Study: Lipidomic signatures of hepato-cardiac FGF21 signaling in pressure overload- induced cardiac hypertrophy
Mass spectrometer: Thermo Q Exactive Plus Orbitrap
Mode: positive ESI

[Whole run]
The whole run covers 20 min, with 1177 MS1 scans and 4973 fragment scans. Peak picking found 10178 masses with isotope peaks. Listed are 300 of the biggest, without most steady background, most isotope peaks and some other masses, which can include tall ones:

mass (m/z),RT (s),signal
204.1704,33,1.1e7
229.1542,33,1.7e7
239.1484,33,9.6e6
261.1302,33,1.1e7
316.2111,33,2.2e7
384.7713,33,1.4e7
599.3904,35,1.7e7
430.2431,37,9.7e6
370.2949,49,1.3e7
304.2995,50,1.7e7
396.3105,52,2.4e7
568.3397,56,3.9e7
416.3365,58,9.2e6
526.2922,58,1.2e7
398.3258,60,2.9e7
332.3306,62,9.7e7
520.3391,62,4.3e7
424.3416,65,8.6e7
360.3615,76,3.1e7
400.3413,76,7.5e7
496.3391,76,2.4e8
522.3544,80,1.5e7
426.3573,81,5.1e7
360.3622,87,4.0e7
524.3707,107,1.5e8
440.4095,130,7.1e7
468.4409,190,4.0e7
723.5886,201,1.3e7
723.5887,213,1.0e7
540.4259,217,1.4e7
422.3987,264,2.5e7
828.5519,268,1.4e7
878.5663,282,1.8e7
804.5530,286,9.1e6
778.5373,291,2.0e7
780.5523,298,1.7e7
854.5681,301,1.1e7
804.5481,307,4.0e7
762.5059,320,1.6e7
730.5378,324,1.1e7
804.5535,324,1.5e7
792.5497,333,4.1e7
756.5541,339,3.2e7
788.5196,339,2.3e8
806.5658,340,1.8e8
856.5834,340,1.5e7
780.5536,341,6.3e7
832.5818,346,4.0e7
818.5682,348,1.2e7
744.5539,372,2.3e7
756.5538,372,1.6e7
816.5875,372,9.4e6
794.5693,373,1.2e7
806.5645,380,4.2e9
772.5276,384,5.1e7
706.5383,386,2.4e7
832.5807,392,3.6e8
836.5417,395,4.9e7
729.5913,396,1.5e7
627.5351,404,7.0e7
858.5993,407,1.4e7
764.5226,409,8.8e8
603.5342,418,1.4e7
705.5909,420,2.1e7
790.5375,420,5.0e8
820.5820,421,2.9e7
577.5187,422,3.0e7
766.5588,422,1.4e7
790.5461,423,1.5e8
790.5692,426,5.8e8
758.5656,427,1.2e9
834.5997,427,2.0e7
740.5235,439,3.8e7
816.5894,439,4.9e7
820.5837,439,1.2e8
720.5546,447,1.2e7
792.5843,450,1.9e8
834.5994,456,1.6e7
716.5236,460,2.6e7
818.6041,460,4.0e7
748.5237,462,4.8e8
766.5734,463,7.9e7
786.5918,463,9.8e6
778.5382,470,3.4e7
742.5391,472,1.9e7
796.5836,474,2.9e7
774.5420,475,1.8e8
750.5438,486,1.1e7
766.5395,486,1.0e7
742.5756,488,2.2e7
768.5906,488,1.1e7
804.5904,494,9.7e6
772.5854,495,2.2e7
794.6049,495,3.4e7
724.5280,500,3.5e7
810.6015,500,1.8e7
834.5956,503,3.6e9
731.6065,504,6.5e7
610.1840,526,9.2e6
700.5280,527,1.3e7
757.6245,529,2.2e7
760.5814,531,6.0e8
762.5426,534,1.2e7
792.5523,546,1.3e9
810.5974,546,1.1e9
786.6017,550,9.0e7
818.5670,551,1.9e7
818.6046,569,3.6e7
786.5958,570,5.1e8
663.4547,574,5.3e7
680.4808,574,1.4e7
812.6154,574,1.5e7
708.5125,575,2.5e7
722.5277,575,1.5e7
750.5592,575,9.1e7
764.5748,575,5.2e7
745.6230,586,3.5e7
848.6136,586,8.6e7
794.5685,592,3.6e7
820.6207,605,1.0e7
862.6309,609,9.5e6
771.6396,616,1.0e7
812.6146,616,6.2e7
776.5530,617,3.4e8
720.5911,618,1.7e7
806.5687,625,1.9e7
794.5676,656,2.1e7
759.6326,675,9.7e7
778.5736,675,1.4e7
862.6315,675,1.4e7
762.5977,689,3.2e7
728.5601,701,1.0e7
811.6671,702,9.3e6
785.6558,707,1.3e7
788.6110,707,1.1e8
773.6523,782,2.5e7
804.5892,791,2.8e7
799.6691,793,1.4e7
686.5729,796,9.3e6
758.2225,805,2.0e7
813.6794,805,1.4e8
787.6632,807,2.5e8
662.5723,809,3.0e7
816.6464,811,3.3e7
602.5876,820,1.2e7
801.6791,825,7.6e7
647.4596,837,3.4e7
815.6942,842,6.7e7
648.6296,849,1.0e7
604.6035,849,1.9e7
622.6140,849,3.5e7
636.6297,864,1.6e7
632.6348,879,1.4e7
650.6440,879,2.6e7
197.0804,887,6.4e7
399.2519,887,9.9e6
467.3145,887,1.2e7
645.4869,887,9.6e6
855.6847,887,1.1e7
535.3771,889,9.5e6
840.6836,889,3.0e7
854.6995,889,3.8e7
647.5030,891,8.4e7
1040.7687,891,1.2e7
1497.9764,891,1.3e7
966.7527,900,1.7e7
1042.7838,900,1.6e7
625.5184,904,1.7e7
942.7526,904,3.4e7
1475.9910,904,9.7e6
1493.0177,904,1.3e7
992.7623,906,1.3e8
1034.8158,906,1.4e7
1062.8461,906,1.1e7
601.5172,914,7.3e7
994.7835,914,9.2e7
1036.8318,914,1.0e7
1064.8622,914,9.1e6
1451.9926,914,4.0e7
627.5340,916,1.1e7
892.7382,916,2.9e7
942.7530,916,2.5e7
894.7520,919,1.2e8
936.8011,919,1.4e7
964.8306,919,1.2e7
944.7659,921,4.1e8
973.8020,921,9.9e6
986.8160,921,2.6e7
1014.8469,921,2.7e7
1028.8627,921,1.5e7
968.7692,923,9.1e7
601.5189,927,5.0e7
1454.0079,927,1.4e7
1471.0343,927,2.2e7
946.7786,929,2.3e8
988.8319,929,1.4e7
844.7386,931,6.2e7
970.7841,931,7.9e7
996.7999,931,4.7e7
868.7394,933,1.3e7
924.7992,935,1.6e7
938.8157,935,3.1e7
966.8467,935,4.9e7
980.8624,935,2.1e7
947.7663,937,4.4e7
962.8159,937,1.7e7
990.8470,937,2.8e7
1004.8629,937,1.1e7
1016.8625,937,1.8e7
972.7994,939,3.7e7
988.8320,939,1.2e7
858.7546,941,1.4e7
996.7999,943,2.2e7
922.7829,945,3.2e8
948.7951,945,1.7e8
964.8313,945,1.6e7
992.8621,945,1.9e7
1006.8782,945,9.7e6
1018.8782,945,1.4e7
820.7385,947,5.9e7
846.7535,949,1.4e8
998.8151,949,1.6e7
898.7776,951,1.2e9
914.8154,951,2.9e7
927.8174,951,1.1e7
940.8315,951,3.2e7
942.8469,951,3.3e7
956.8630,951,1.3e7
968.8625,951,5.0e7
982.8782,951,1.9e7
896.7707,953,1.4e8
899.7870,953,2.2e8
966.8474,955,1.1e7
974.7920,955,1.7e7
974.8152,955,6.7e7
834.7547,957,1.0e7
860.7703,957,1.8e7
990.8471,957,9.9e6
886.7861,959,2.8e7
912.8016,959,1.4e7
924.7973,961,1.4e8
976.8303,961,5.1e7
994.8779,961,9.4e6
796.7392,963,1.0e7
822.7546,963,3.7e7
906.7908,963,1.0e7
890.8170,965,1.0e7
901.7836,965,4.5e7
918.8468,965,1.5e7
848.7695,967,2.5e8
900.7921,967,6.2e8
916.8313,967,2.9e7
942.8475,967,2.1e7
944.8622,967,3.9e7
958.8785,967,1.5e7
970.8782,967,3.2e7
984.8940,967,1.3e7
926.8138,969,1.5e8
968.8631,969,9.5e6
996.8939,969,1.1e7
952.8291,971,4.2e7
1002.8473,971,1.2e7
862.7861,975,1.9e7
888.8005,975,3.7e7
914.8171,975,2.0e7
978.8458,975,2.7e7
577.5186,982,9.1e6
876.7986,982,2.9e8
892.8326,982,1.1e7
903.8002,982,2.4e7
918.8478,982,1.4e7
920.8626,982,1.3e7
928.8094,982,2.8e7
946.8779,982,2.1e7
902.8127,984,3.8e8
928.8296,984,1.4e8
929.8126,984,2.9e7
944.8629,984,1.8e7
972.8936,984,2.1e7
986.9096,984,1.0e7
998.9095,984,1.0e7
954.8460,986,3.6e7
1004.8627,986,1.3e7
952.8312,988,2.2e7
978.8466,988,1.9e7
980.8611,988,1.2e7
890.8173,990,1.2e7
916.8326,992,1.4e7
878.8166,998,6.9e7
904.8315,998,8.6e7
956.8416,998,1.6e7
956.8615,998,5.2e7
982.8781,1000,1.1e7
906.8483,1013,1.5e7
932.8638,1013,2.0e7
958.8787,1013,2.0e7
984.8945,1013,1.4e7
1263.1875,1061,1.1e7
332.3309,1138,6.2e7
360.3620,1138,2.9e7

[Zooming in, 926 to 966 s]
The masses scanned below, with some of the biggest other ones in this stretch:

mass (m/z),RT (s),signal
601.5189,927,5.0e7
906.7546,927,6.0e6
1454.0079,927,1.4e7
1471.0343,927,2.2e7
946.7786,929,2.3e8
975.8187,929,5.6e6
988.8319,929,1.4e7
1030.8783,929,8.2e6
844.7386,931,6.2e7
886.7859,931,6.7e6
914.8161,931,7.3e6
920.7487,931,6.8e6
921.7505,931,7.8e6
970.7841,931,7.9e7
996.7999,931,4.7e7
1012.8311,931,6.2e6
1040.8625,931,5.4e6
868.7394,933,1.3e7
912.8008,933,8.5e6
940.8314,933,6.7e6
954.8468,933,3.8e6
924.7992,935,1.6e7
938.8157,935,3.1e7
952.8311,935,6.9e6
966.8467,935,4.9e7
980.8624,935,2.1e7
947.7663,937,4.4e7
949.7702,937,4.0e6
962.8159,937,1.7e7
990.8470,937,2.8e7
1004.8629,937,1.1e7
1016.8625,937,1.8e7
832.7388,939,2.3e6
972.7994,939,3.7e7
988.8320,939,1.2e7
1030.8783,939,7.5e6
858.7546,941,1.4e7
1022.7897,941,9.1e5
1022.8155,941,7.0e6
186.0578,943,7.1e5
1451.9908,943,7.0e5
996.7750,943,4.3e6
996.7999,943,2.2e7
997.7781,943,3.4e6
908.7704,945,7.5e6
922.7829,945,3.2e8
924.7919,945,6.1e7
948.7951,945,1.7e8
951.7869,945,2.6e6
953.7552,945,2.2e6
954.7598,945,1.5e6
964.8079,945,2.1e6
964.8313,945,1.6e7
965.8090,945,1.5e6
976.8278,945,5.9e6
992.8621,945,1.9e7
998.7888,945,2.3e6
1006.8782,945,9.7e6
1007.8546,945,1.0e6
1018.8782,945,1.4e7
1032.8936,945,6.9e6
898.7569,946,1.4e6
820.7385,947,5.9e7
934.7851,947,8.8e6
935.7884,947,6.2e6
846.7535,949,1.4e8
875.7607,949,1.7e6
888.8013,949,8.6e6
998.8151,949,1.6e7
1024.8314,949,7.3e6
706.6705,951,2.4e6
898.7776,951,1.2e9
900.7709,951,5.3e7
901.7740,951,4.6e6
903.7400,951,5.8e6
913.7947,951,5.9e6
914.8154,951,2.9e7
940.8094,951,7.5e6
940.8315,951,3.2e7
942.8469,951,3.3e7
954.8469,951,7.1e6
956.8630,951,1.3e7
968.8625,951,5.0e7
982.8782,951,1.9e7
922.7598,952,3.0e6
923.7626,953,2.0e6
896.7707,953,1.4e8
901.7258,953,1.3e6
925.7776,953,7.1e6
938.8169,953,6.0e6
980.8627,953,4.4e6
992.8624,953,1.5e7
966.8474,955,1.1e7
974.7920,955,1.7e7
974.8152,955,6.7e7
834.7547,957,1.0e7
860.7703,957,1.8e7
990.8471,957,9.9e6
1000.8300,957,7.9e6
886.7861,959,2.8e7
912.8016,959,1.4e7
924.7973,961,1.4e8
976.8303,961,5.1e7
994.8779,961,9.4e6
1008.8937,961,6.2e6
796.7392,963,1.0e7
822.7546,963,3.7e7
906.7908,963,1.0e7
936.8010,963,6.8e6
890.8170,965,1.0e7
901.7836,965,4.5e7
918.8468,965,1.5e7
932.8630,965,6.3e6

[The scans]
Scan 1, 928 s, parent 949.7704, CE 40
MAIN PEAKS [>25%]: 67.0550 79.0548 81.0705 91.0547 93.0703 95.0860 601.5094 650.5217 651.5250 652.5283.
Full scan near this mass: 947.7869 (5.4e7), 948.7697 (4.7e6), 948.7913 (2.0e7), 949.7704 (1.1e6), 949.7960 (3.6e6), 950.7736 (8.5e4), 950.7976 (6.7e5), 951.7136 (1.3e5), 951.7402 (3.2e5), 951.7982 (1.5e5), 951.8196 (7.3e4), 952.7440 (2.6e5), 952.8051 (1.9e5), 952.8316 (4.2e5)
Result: Low-mass fragments fit 95.0860 C7H11+, 91.0547 C7H7+, 81.0705 C6H9+, 79.0548 C6H7+, 67.0550 C5H7+. Commonly read as 91.0547 (benzyl or tropylium), though other structures fit. Formula: undetermined. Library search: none. The spectrum may be mixed.

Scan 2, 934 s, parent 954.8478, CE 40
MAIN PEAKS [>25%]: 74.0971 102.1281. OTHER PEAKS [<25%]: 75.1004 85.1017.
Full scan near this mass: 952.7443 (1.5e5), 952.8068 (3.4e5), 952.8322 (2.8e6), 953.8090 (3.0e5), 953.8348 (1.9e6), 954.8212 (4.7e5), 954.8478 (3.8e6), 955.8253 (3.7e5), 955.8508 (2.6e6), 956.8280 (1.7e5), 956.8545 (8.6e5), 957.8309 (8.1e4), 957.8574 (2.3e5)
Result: Ion formula probably C61H112NO6+. (p = 0.90) Class: Glycerolipids.

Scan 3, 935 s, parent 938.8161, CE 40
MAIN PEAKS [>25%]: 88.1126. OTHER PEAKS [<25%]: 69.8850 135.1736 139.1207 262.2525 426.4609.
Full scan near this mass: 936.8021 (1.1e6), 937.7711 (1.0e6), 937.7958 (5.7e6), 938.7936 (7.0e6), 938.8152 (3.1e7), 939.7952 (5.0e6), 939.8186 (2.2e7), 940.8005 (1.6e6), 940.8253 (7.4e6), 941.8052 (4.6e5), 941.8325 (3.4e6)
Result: Ion formula probably C60H108NO6+. (p = 0.82)

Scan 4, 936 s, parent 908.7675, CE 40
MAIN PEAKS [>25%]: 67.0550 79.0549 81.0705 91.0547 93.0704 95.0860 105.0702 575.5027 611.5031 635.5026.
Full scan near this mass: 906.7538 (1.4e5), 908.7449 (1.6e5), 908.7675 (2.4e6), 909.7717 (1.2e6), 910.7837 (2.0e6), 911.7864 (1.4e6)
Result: Level 3: TG 55:7 | C58H98O6 | [M+NH4]+. Only the total of carbons and double bonds is known.

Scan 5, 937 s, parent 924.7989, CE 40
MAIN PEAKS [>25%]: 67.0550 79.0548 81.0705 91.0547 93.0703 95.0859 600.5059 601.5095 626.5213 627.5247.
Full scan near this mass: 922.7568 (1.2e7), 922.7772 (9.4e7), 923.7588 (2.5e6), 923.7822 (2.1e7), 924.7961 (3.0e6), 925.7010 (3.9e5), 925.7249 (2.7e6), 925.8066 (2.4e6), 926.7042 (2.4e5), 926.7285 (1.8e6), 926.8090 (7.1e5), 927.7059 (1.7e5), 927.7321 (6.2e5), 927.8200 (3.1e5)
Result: Fragment formulas: 95.0859 C7H11+, 93.0703 C7H9+, 91.0547 C7H7+, 81.0705 C6H9+, 79.0548 C6H7+, 67.0550 C5H7+. Composition C59H106NO6+; not identified further. (p = 0.90)

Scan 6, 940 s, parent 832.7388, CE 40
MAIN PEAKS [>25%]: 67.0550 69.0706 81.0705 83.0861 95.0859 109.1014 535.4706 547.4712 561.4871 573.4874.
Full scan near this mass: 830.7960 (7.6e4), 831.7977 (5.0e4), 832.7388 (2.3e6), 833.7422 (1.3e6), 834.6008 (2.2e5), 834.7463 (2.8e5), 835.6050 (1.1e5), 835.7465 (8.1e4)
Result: Fragment formulas: 573.4874 C37H65O4+, 561.4871 C36H65O4+, 535.4706 C34H63O4+, 95.0859 C7H11+, 81.0705 C6H9+, 67.0550 C5H7+. [M+NH4]+ of TG 49:3, C52H94O6 (rule-based lipid annotation).

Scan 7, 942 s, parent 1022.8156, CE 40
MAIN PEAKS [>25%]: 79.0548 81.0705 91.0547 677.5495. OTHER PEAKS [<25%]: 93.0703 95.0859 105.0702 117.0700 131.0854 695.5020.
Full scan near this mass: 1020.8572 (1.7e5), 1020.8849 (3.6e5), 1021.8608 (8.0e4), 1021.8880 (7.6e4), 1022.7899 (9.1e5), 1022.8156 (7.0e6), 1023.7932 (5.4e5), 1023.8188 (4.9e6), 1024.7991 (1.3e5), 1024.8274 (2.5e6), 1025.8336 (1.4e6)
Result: Ion formula probably C67H108NO6+.

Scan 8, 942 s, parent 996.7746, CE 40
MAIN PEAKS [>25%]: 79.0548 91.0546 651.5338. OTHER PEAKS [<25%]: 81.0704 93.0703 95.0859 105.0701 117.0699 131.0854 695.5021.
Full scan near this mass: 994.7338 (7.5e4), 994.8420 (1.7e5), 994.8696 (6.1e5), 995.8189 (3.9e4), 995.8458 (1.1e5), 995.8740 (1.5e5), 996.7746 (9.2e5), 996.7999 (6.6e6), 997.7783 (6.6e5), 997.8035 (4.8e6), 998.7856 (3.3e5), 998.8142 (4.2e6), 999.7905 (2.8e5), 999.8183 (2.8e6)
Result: Low-mass fragments fit 131.0854 C10H11+, 105.0701 C8H9+, 91.0546 C7H7+, 81.0704 C6H9+, 79.0548 C6H7+. Commonly read as 91.0546 (benzyl or tropylium), though other structures fit. Formula: undetermined. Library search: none. The spectrum may be mixed.

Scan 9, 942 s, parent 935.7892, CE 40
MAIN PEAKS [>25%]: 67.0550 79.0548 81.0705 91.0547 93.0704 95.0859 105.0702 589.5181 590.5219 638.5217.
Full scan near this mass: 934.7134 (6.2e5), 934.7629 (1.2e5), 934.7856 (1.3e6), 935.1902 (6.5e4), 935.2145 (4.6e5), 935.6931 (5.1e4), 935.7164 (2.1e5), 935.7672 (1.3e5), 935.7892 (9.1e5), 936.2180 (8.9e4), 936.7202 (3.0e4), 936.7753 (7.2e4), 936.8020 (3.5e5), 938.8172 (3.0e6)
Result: Ion formula probably C60H104NO6+. The selected precursor is its M+1 isotope peak. (p = 0.82)

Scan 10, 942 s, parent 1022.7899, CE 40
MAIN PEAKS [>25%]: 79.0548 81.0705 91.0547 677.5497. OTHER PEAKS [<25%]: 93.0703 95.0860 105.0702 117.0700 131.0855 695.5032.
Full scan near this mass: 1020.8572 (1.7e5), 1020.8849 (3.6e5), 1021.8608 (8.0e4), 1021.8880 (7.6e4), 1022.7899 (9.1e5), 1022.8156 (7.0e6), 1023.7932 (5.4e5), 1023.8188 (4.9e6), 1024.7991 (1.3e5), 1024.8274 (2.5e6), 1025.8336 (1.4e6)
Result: Low-mass fragments fit 105.0702 C8H9+, 93.0703 C7H9+, 91.0547 C7H7+, 81.0705 C6H9+, 79.0548 C6H7+. Commonly read as 91.0547 (benzyl or tropylium), though other structures fit. Formula: undetermined. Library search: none. The spectrum may be mixed.

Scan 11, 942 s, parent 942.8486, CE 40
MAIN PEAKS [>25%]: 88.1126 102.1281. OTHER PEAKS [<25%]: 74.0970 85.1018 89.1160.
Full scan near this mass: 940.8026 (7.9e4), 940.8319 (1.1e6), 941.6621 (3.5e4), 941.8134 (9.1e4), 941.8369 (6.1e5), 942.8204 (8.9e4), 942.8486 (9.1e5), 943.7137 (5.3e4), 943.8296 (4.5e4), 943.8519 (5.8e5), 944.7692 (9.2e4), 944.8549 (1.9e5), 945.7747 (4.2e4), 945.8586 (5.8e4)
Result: Ion formula probably C60H112NO6+. A better scan would help confirm this. (p = 0.79)

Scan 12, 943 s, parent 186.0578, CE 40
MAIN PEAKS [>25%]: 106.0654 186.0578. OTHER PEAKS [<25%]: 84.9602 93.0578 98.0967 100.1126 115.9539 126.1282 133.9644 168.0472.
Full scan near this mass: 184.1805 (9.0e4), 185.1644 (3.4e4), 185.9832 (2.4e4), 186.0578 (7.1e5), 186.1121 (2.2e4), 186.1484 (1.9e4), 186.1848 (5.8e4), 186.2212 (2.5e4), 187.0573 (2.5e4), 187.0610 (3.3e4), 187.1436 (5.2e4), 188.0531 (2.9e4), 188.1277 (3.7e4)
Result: Neutral losses: H2O to 168.0472. Ion formula probably C8H12NO2S+. The call may need more than this one scan. (p = 0.56)

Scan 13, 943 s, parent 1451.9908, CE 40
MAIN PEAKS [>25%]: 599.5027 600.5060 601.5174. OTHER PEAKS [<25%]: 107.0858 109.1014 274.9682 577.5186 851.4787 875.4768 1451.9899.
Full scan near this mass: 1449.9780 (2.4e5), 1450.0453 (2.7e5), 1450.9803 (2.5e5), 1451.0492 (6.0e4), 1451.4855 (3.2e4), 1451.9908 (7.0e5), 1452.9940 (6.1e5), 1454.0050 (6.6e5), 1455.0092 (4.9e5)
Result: Composition C81H145O17P2+; not identified further. Much of the strong signal is not assigned to this ion.

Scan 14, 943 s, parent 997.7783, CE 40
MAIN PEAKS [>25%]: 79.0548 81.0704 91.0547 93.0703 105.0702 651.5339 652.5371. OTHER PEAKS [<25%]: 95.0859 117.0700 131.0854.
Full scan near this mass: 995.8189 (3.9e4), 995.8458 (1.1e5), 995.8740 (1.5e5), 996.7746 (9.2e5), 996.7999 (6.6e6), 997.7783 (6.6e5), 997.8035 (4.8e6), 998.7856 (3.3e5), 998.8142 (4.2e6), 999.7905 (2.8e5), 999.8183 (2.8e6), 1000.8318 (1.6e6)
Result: Low-mass fragments fit 105.0702 C8H9+, 93.0703 C7H9+, 91.0547 C7H7+, 81.0704 C6H9+, 79.0548 C6H7+. Commonly read as 91.0547 (benzyl or tropylium), though other structures fit. Formula: undetermined. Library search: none. The spectrum may be mixed.

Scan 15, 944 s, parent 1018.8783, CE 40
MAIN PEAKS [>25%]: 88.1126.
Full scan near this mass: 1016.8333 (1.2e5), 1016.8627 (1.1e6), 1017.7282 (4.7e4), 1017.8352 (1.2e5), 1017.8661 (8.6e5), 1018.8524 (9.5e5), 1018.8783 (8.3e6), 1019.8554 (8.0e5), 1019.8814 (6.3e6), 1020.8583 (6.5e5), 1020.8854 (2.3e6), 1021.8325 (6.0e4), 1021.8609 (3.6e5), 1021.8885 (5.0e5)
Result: Ion formula probably C66H116NO6+. (p = 0.83) Class: Glycerolipids.

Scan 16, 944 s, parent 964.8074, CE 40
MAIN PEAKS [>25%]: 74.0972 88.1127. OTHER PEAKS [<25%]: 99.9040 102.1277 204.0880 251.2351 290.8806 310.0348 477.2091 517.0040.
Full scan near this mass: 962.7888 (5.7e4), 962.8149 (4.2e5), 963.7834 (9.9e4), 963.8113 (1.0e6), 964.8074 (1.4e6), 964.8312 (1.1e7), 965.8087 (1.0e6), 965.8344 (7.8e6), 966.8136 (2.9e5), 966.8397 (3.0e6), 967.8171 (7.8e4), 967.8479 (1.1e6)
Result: Low-mass fragments fit 102.1277 C6H16N+, 88.1127 C5H14N+, 74.0972 C4H12N+. Formula: undetermined. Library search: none. The spectrum may be mixed.

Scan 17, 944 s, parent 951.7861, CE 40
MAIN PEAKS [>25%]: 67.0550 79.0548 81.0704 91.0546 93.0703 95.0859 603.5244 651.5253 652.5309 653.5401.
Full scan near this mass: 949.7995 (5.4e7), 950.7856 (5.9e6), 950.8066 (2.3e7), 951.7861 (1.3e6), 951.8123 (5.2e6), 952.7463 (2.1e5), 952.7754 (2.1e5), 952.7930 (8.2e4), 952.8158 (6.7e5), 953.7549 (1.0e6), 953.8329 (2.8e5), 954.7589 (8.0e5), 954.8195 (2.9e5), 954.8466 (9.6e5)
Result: Low-mass fragments fit 95.0859 C7H11+, 91.0546 C7H7+, 81.0704 C6H9+, 79.0548 C6H7+, 67.0550 C5H7+. Commonly read as 91.0546 (benzyl or tropylium), though other structures fit. Formula: undetermined. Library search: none. The spectrum may be mixed.

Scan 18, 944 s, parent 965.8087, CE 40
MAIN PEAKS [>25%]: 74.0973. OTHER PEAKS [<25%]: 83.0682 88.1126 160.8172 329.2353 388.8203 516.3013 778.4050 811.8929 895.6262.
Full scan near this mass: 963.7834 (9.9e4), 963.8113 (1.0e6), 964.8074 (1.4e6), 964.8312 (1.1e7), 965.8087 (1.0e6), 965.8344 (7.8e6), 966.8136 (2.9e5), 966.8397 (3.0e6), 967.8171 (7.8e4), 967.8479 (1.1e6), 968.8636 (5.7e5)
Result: Low-mass fragments fit 88.1126 C5H14N+, 74.0973 C4H12N+. Formula: undetermined. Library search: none. The spectrum may be mixed.

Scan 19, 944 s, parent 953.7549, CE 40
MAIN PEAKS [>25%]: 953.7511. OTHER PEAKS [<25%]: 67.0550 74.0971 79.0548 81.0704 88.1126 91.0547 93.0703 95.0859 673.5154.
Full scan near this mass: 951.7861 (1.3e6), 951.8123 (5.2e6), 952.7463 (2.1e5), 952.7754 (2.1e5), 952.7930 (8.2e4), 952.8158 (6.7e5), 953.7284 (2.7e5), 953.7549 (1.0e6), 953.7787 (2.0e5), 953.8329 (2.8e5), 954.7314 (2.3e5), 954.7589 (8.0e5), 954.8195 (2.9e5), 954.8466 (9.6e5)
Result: Low-mass fragments fit 95.0859 C7H11+, 91.0547 C7H7+, 81.0704 C6H9+, 74.0971 C4H12N+, 67.0550 C5H7+. Commonly read as 91.0547 (benzyl or tropylium), though other structures fit. Formula: undetermined. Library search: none.

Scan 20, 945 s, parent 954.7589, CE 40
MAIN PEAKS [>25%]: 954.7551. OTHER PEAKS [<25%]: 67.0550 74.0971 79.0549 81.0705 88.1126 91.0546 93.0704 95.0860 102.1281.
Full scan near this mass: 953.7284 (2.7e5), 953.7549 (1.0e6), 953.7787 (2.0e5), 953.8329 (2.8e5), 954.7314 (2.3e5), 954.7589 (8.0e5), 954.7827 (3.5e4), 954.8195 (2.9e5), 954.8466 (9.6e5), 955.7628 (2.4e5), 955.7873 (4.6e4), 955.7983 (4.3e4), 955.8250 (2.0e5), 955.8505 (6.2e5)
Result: Ion formula probably C61H102NaO6+. The selected precursor is its M+1 isotope peak. The spectrum may be mixed.

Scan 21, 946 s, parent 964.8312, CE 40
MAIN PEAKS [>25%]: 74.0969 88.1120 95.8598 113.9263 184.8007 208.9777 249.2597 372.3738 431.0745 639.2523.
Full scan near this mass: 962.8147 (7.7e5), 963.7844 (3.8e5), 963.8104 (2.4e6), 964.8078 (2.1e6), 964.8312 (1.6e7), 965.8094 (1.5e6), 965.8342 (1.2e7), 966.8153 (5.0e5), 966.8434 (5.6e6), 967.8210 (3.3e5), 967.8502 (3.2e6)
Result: Peaks explained: 249.2597 C18H33+, 88.1120 C5H14N+, 74.0969 C4H12N+. Ion formula probably C62H110NO6+.

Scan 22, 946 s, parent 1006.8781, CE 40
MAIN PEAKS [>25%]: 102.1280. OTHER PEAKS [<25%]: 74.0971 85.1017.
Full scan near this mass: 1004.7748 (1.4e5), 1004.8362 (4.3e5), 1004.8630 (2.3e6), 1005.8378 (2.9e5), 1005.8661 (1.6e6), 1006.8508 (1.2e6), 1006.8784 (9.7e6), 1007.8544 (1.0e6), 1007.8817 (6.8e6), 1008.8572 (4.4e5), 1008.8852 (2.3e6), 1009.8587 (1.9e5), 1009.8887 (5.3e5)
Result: Ion formula probably C65H116NO6+. (p = 0.79)

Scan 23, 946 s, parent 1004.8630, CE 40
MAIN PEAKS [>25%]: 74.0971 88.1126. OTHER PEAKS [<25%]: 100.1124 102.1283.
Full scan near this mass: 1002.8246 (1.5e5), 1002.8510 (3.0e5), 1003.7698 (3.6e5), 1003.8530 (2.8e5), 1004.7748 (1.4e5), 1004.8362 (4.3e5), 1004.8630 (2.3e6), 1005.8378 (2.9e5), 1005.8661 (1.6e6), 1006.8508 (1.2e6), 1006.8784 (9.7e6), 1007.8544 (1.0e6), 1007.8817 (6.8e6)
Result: Ion formula probably C65H114NO6+. (p = 0.82) Class: Glycerolipids.

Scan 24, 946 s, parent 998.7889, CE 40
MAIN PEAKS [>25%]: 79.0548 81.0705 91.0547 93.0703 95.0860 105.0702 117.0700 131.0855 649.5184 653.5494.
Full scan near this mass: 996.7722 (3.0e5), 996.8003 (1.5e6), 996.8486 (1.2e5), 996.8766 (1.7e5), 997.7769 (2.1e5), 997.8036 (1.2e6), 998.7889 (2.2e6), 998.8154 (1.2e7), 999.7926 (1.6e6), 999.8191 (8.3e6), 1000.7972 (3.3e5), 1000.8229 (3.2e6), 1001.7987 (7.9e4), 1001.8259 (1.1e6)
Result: Low-mass fragments fit 105.0702 C8H9+, 93.0703 C7H9+, 91.0547 C7H7+, 81.0705 C6H9+, 79.0548 C6H7+. Commonly read as 91.0547 (benzyl or tropylium), though other structures fit. Formula: undetermined. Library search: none. The spectrum may be mixed.

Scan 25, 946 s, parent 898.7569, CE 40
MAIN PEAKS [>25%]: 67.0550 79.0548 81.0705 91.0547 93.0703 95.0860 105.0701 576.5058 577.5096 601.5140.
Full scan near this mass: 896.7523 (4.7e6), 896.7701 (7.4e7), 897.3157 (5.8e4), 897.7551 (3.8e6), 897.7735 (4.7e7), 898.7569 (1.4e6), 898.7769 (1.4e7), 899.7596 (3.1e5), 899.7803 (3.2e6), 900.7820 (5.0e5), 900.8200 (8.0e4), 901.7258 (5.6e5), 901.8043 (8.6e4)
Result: Low-mass fragments fit 95.0860 C7H11+, 91.0547 C7H7+, 81.0705 C6H9+, 79.0548 C6H7+, 67.0550 C5H7+. Commonly read as 91.0547 (benzyl or tropylium), though other structures fit. Formula: undetermined. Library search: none. The spectrum may be mixed.

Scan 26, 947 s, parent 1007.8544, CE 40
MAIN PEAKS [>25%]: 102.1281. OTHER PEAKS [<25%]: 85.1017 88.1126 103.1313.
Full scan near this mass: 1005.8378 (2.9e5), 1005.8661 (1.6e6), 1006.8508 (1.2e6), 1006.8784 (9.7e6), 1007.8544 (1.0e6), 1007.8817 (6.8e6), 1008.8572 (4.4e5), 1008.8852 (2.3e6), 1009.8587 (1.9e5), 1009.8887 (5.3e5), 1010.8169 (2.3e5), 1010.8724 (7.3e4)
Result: Low-mass fragments fit 102.1281 C6H16N+, 85.1017 C6H13+. Formula: undetermined. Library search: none. The spectrum may be mixed.

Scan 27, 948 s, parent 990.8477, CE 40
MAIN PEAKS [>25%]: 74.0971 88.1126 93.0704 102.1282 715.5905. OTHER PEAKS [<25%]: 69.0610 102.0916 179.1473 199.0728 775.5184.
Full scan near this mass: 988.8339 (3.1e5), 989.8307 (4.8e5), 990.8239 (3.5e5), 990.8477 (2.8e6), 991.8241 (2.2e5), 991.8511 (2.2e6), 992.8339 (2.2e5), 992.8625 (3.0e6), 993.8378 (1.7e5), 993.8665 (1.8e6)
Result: Ion formula probably C64H112NO6+. (p = 0.80) Class: Glycerolipids.

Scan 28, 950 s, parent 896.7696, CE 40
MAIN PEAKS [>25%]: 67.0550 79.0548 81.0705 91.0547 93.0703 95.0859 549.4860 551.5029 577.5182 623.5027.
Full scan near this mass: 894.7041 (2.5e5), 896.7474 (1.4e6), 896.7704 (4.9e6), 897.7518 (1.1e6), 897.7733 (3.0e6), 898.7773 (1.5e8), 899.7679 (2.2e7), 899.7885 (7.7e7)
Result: Fragments: 551.5029 C35H67O4+, 95.0859 C7H11+, 81.0705 C6H9+, 67.0550 C5H7+. Lipid: TG 54:6 (C57H98O6, [M+NH4]+). Sum composition; the individual chains are not resolved.

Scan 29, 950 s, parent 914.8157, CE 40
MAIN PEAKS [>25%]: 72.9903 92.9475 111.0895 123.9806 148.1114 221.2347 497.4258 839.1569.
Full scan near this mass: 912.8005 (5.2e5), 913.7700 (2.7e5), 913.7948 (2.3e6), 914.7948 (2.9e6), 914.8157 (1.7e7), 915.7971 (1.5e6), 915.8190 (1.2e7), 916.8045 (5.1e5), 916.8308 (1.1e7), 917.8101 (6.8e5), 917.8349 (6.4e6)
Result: Ion formula probably C58H108NO6+. Much of the strong signal is not assigned to this ion.

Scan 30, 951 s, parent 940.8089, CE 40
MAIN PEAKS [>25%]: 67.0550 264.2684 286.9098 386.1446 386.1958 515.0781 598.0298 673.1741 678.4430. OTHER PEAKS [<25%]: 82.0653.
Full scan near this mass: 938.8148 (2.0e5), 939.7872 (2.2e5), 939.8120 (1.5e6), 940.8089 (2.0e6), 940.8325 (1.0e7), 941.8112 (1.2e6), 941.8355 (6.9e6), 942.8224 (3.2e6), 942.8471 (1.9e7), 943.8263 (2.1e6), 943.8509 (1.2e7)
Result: Ion formula probably C60H108NO6+. The selected precursor is its M+2 isotope peak. (p = 0.57) The spectrum may be mixed.

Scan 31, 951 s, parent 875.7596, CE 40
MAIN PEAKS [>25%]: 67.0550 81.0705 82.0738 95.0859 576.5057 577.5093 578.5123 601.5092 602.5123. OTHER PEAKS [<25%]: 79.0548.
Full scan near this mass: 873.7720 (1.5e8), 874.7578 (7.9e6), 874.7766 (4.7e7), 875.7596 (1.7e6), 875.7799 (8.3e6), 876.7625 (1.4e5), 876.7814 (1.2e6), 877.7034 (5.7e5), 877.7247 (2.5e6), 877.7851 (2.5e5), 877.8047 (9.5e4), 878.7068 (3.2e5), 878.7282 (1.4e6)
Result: Low-mass fragments fit 95.0859 C7H11+, 81.0705 C6H9+, 79.0548 C6H7+, 67.0550 C5H7+. Formula: undetermined. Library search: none. The spectrum may be mixed.

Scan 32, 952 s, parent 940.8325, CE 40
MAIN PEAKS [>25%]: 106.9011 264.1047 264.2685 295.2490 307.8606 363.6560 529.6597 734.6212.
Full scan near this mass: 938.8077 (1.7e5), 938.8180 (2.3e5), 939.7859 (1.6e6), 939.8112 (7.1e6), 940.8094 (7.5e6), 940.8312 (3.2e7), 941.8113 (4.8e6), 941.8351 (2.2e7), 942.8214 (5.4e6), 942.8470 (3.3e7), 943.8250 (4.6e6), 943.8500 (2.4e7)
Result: Ion formula probably C60H110NO6+.

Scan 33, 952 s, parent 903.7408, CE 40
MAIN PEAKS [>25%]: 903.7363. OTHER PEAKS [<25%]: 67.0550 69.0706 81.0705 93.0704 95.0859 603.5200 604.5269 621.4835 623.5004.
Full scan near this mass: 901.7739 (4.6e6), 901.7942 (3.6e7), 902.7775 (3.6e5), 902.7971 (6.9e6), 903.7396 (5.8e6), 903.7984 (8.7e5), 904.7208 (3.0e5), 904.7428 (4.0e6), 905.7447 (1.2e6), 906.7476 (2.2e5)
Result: Low-mass fragments fit 95.0859 C7H11+, 93.0704 C7H9+, 81.0705 C6H9+, 69.0706 C5H9+, 67.0550 C5H7+. Formula: undetermined. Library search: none.

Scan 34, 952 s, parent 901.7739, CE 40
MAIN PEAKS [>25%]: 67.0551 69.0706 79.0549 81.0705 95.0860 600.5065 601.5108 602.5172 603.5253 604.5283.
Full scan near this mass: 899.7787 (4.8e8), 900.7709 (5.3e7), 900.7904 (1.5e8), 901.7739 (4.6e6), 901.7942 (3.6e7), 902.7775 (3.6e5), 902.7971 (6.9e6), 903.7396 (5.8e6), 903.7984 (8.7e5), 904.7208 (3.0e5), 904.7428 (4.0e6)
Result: Low-mass fragments fit 95.0860 C7H11+, 81.0705 C6H9+, 79.0549 C6H7+, 69.0706 C5H9+, 67.0551 C5H7+. Formula: undetermined. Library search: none. The spectrum may be mixed.

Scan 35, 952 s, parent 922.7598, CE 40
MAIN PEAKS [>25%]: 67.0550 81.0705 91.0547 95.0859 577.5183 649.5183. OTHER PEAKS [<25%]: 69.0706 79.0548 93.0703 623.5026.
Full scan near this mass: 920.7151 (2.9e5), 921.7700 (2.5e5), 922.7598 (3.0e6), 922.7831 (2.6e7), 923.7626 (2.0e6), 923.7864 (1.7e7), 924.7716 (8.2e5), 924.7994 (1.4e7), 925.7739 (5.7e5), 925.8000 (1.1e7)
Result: Low-mass fragments fit 95.0859 C7H11+, 91.0547 C7H7+, 81.0705 C6H9+, 79.0548 C6H7+, 67.0550 C5H7+. Commonly read as 91.0547 (benzyl or tropylium), though other structures fit. Formula: undetermined. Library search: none. The spectrum may be mixed.

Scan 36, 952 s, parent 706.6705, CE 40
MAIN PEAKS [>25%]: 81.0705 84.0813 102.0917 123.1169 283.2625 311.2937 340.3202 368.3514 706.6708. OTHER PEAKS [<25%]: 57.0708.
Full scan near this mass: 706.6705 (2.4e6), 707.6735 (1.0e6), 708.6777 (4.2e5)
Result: Low-mass fragments fit 123.1169 C9H15+, 84.0813 C5H10N+, 81.0705 C6H9+, 57.0708 C4H9+. Commonly read as 84.0813 (lysine or pipecolate immonium), though other structures fit. Candidate ion formulas, none certain: C45H88NO4+ 0.88. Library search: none.

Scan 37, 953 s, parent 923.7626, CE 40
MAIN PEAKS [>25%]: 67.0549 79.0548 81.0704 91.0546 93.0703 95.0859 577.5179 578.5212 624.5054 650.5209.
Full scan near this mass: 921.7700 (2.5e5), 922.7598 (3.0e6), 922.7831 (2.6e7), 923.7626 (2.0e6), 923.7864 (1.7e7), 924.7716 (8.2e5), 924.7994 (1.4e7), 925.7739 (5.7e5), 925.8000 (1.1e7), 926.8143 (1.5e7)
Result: Low-mass fragments fit 95.0859 C7H11+, 91.0546 C7H7+, 81.0704 C6H9+, 79.0548 C6H7+, 67.0549 C5H7+. Commonly read as 91.0546 (benzyl or tropylium), though other structures fit. Formula: undetermined. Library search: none. The spectrum may be mixed.

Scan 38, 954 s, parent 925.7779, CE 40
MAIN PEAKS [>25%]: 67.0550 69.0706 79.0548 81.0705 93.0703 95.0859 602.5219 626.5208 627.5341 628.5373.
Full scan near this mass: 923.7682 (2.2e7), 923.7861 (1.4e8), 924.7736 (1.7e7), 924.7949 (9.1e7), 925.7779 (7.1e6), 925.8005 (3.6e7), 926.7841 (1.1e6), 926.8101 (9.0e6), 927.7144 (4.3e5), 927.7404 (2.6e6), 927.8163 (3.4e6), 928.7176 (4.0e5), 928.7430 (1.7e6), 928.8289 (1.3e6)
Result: Low-mass fragments fit 95.0859 C7H11+, 93.0703 C7H9+, 81.0705 C6H9+, 79.0548 C6H7+, 67.0550 C5H7+. Formula: undetermined. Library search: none. The spectrum may be mixed.

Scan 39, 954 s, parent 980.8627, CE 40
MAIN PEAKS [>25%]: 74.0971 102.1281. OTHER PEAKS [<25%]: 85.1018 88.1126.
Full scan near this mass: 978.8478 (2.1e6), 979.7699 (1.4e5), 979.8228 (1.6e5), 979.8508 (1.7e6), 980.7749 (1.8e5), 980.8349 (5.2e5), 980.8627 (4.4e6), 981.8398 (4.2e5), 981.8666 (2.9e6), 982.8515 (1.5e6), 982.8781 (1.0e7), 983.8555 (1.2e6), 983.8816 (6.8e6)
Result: Ion formula probably C63H114NO6+. (p = 0.81)

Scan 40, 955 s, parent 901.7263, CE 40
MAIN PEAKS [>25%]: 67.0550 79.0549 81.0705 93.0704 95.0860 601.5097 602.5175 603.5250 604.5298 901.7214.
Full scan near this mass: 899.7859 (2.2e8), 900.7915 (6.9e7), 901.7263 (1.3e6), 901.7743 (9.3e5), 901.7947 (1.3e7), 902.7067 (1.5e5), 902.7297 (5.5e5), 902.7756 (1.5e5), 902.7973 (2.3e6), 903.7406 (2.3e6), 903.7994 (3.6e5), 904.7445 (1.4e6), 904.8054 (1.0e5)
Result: Elutes with scan 28, and together they fit one molecule, C57H98O6, as [M+NH4]+ there and [M+Na]+ here. From this scan alone: Low-mass fragments fit 95.0860 C7H11+, 93.0704 C7H9+, 81.0705 C6H9+, 79.0549 C6H7+, 67.0550 C5H7+. Formula: undetermined. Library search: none. The spectrum may be mixed.

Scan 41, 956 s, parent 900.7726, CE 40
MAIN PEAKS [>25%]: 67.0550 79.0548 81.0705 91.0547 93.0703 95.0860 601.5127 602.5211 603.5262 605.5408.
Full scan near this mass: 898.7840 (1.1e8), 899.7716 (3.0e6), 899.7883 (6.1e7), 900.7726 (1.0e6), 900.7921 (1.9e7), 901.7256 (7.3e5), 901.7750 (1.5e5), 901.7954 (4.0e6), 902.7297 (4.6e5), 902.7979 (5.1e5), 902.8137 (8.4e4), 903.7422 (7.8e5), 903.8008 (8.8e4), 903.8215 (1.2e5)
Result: Low-mass fragments fit 95.0860 C7H11+, 93.0703 C7H9+, 81.0705 C6H9+, 79.0548 C6H7+, 67.0550 C5H7+. Formula: undetermined. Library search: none. The spectrum may be mixed.

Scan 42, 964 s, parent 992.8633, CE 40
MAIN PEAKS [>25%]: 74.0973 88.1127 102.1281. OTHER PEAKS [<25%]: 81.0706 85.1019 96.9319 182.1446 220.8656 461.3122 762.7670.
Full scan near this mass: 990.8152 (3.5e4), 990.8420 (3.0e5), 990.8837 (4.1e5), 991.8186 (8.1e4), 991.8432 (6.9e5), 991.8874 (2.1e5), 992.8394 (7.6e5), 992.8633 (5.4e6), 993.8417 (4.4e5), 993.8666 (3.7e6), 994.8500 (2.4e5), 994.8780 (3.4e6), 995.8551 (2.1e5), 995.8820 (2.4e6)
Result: Fragment formulas: 85.1019 C6H13+, 81.0706 C6H9+. Ion formula probably C64H114NO6+. (p = 0.67)

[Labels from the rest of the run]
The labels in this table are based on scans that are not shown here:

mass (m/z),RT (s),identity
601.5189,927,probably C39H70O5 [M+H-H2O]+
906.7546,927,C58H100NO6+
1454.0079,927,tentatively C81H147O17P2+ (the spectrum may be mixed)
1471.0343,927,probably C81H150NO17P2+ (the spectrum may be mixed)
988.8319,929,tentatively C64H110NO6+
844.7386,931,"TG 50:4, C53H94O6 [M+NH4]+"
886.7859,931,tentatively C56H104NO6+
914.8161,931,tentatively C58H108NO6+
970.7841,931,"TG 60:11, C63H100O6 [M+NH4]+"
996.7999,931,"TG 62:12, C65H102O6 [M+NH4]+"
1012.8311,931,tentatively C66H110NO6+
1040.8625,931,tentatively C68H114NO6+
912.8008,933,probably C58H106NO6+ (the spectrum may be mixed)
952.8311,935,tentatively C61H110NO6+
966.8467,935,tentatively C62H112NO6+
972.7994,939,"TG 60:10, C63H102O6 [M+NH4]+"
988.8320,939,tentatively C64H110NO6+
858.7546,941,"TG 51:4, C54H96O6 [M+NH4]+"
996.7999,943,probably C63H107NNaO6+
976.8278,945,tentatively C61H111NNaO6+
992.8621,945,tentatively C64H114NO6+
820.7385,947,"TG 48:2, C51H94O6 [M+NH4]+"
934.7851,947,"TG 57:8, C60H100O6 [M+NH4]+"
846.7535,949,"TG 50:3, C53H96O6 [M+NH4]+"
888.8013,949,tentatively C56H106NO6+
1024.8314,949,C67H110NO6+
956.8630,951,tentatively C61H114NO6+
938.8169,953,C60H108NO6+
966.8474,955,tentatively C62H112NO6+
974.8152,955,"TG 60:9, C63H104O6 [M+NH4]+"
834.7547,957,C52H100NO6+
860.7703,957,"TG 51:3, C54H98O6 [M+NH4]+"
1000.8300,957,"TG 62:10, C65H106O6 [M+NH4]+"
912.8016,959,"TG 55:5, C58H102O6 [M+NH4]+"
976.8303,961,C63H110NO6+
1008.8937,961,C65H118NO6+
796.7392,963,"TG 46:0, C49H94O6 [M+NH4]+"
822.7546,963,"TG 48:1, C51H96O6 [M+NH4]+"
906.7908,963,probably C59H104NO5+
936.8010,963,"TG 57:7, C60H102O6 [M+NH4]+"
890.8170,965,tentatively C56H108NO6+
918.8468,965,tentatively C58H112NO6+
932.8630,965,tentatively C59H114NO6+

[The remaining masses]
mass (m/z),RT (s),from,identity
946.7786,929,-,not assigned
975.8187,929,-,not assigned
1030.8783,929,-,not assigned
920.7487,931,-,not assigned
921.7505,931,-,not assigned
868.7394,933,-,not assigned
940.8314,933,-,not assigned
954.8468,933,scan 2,tentatively C61H112NO6+
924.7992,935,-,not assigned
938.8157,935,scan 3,tentatively C60H108NO6+
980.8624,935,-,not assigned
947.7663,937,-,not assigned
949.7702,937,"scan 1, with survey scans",probably an isotope peak of 947.7663
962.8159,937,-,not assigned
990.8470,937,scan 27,tentatively C64H112NO6+
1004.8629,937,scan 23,tentatively C65H114NO6+
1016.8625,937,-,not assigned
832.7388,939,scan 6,"TG 49:3, C52H94O6 [M+NH4]+"
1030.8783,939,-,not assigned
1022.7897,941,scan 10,not assigned
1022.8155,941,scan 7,tentatively C67H108NO6+
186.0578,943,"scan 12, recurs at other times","tentatively C8H12NO2S+ (perhaps background, or a peak's tail)"
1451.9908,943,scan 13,probably C81H145O17P2+ (the spectrum may be mixed)
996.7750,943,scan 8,not assigned
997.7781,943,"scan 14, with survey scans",probably an isotope peak of 996.7750
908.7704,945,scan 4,"TG 55:7, C58H98O6 [M+NH4]+"
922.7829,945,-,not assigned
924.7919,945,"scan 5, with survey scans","probably an isotope peak of 922.7829, and not the ion that its scan alone suggests"
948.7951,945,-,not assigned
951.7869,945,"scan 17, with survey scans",probably an isotope peak of 948.7951
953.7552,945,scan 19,not assigned
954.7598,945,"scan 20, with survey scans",probably an isotope peak of 953.7552
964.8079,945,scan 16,not assigned
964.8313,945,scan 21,tentatively C62H110NO6+
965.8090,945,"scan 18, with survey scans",probably an isotope peak of 964.8079
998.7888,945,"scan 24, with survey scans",probably an isotope peak of 996.7750
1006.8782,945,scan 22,tentatively C65H116NO6+
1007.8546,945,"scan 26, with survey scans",probably an isotope peak of 1006.8510
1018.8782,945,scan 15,tentatively C66H116NO6+
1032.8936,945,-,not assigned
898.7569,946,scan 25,not assigned
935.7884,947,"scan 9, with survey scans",probably an isotope peak of 934.7851
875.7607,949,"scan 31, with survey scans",probably an isotope peak of 872.7683
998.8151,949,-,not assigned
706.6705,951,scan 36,not assigned
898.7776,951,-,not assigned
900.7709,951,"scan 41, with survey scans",probably an isotope peak of 898.7776
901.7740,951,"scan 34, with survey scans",probably an isotope peak of 898.7776
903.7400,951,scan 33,not assigned
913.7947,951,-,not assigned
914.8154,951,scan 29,tentatively C58H108NO6+ (the spectrum may be mixed)
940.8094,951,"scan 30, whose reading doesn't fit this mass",not assigned
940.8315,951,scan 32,tentatively C60H110NO6+
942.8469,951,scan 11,tentatively C60H112NO6+
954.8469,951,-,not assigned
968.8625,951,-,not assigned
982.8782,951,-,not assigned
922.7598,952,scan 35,not assigned
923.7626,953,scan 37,not assigned
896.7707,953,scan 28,"TG 54:6, C57H98O6 [M+NH4]+"
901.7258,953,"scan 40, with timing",probably [M+Na]+ of the molecule that gives 896.7707 (TG 54:6)
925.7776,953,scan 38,not assigned
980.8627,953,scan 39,tentatively C63H114NO6+
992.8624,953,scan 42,tentatively C64H114NO6+
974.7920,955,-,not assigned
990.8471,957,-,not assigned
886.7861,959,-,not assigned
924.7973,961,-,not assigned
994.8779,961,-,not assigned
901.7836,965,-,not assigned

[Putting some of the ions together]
- At 953 s, 2 masses probably come from one molecule, TG 54:6 (C57H98O6): 896.7707 [M+NH4]+ and 901.7258 [M+Na]+.